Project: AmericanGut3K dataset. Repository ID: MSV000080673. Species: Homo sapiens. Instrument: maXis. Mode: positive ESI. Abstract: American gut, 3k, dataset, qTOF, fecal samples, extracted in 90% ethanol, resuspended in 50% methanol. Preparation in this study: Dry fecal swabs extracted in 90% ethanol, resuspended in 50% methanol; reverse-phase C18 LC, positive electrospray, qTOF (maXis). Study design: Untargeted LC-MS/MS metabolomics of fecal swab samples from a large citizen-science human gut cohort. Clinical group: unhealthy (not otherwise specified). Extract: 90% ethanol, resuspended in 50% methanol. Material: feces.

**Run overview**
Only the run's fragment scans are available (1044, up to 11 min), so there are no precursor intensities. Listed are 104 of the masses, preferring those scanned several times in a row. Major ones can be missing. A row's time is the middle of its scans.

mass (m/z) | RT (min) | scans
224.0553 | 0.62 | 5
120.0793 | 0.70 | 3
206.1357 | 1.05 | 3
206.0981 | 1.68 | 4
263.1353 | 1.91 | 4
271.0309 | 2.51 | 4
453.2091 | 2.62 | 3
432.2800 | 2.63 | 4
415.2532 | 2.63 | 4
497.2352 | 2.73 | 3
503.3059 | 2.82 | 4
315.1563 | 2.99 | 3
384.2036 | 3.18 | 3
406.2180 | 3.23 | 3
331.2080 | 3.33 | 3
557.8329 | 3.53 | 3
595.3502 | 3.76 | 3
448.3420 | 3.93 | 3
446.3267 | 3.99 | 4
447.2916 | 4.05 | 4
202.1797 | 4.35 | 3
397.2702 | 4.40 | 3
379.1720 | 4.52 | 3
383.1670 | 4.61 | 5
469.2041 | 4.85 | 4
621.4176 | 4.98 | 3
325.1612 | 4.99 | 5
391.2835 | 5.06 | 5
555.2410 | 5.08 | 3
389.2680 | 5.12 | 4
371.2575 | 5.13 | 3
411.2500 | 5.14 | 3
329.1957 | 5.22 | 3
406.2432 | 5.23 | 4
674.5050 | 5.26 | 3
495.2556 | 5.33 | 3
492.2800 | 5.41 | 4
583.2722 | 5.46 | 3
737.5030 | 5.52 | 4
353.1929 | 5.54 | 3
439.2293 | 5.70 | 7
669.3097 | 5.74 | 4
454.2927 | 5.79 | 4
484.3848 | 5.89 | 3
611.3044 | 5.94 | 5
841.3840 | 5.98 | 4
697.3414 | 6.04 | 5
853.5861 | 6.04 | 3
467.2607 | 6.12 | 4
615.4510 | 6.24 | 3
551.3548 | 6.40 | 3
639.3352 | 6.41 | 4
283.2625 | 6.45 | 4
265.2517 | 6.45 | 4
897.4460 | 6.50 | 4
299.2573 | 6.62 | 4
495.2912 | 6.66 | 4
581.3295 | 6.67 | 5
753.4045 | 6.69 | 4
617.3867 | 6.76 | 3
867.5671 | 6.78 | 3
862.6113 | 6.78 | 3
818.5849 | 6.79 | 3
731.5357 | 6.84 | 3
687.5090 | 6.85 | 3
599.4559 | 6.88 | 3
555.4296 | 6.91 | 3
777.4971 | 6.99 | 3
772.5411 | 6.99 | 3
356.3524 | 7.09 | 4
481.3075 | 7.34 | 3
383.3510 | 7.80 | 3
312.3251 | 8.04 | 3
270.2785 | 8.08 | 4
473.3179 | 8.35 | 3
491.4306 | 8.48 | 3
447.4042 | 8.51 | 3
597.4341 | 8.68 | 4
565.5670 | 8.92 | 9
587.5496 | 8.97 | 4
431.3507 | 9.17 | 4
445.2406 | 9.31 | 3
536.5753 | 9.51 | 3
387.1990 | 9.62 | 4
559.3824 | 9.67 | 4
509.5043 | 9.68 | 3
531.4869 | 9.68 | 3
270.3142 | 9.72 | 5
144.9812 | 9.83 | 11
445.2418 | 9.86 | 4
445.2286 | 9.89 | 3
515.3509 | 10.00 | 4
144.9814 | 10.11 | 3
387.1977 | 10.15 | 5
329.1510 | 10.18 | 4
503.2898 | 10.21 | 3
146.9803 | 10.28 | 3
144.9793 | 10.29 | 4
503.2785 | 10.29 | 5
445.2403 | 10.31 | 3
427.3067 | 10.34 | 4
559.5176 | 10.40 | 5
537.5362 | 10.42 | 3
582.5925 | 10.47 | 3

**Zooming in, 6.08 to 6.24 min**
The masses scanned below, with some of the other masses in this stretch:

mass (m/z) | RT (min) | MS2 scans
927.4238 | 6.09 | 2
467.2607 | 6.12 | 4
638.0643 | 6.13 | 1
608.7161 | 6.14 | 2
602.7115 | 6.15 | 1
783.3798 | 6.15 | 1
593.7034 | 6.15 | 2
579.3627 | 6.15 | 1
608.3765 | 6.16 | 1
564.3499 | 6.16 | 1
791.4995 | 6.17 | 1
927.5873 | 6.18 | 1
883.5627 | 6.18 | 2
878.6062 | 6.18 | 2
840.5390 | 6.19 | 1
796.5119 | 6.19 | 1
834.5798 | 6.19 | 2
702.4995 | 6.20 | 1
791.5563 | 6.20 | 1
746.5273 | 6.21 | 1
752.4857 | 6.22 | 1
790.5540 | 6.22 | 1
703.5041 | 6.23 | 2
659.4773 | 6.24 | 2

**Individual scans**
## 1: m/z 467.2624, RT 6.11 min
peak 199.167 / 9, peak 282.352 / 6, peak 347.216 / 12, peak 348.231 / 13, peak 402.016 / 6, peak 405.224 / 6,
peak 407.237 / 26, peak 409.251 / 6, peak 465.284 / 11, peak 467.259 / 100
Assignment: Ion formula C23H40NaO8+; adduct and structure open. This scan alone may not settle the call.

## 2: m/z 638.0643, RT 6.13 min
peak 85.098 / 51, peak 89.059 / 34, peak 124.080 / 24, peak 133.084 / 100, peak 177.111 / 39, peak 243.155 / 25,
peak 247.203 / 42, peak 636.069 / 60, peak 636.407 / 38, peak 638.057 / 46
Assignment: By mass alone: 89.059 C4H9O2+. Commonly read as 89.059 (polyethylene glycol unit), though other structures fit.

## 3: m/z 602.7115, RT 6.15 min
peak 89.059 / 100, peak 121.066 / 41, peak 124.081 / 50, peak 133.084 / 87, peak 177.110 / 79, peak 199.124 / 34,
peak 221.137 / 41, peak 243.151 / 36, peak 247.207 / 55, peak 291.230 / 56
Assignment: By mass alone: 89.059 C4H9O2+. Commonly read as 89.059 (polyethylene glycol unit), though other structures fit.

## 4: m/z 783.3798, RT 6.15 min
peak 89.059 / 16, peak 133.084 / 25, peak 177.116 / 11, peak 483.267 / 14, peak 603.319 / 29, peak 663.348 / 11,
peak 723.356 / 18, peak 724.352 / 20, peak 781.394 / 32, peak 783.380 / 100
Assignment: Losses from the precursor: C2H4O2 to 723.356. By mass alone: 89.059 C4H9O2+. Commonly read as 89.059 (polyethylene glycol unit), though other structures fit.

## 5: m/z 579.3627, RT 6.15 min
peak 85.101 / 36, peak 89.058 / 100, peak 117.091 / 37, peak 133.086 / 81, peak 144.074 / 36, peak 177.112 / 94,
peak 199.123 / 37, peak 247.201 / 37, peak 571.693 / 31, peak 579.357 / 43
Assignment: By mass alone: 133.086 C6H13O3+, 85.101 C6H13+. Commonly read as 133.086 (polyethylene glycol unit), though other structures fit.

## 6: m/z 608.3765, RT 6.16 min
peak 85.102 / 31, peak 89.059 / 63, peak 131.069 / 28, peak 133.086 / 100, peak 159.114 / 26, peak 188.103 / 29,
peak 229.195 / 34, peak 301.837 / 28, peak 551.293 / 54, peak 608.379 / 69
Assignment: By mass alone: 89.059 C4H9O2+. Commonly read as 89.059 (polyethylene glycol unit), though other structures fit.

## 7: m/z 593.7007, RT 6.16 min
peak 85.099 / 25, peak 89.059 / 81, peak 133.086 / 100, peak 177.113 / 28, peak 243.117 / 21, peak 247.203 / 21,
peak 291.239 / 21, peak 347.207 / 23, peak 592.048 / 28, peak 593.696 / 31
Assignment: By mass alone: 89.059 C4H9O2+. Commonly read as 89.059 (polyethylene glycol unit), though other structures fit.

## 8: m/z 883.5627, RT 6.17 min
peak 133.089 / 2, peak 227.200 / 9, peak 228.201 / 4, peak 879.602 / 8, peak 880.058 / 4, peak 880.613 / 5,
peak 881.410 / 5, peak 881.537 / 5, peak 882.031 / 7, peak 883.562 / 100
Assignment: [M+Na]+ of C42H84O17; a weak lead is CCCCCCCCCCCC(=O)OCCOCCOCCOCCOCCOCCOCCOCCOCCOCCOCCOCCOCCOCCOCCO or something close to it.

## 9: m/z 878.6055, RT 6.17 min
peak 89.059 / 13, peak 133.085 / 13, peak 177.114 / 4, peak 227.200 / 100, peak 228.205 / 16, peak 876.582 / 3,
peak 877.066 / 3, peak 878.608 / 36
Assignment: Elutes with scan 8, and together they fit one molecule, C42H84O17, as [M+Na]+ there and [M+NH4]+ here. Likely CCCCCCCCCCCC(=O)OCCOCCOCCOCCOCCOCCOCCOCCOCCOCCOCCOCCOCCOCCOCCO or a close isomer (C42H84O17, [M+NH4]+). Class: Fatty Acyls.
Fragment ions: 89.059 = C4H9O2+ | 133.085 = C6H13O3+ | 227.200 = C14H27O2+ | 878.608 = precursor

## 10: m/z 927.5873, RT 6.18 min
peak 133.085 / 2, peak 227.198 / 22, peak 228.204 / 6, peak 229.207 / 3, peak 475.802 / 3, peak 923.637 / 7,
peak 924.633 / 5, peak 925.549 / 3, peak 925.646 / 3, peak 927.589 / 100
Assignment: Ion formula probably C44H88NaO18+. This scan alone may not settle the call.

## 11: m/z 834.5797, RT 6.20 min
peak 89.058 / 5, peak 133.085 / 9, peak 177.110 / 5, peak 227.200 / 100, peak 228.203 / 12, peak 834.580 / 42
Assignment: Likely CCCCCCCCCCCC(=O)OCCOCCOCCOCCOCCOCCOCCOCCOCCOCCOCCOCCOCCOCCO or a close isomer (C40H80O16, [M+NH4]+). Class: Fatty Acyls.
Fragment ions: 133.085 = C6H13O3+ | 227.200 = C14H27O2+ | 834.580 = precursor

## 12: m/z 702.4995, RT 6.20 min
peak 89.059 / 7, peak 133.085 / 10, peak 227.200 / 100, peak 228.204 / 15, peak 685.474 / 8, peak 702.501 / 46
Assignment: Likely CCCCCCCCCCCC(=O)OCCOCCOCCOCCOCCOCCOCCOCCOCCOCCOCCO or a close isomer (C34H68O13, [M+NH4]+). Class: Fatty Acyls.
Fragment ions: 89.059 = C4H9O2+ | 133.085 = C6H13O3+ | 227.200 = C14H27O2+ | 685.474 = C34H69O13+ (NH3 lost) | 702.501 = precursor

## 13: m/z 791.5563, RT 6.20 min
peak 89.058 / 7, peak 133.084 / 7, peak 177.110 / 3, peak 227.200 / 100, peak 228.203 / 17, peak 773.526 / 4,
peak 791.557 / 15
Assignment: [M+NH4]+ of C38H76O15; a weak lead is CCCCCCCCCCCC(=O)OCCOCCOCCOCCOCCOCCOCCOCCOCCOCCOCCOCCOCCO or something close to it. The selected precursor is its M+1 isotope peak.

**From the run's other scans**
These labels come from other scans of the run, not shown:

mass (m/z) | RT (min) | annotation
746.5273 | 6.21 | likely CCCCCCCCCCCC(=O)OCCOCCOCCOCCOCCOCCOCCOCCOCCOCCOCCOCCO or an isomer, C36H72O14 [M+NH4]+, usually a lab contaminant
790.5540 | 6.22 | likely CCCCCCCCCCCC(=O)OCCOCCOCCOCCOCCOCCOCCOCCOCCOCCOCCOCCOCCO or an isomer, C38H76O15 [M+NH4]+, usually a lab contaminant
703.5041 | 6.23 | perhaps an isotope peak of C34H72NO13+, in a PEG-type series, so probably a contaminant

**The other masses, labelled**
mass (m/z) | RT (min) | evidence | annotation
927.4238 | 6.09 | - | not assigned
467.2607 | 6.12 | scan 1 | probably C23H40NaO8+
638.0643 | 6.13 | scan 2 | not assigned
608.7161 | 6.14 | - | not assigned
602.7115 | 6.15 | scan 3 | not assigned
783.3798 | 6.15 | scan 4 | not assigned
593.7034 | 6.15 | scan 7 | not assigned
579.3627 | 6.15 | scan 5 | not assigned
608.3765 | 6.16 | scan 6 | not assigned
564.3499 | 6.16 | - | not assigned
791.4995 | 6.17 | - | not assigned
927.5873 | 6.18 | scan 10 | tentatively C44H88NaO18+
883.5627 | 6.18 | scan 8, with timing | probably [M+Na]+ of the molecule that gives 878.6062 (C42H84O17), usually a lab contaminant
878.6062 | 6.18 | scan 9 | likely CCCCCCCCCCCC(=O)OCCOCCOCCOCCOCCOCCOCCOCCOCCOCCOCCOCCOCCOCCOCCO or an isomer, C42H84O17 [M+NH4]+, usually a lab contaminant
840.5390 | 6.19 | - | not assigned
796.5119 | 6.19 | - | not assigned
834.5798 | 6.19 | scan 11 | likely CCCCCCCCCCCC(=O)OCCOCCOCCOCCOCCOCCOCCOCCOCCOCCOCCOCCOCCOCCO or an isomer, C40H80O16 [M+NH4]+, usually a lab contaminant
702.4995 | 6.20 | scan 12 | likely CCCCCCCCCCCC(=O)OCCOCCOCCOCCOCCOCCOCCOCCOCCOCCOCCO or an isomer, C34H68O13 [M+NH4]+, usually a lab contaminant
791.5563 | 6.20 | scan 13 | perhaps an isotope peak of C38H80NO15+
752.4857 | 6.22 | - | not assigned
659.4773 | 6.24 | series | likely a PEG-type polymer or detergent, in a series 44.026 Da apart in neutral mass

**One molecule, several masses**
- At 6.18 min, 2 masses probably come from one molecule, likely CCCCCCCCCCCC(=O)OCCOCCOCCOCCOCCOCCOCCOCCOCCOCCOCCOCCOCCOCCOCCO or an isomer (C42H84O17), usually a lab contaminant: 878.6062 [M+NH4]+ and 883.5627 [M+Na]+.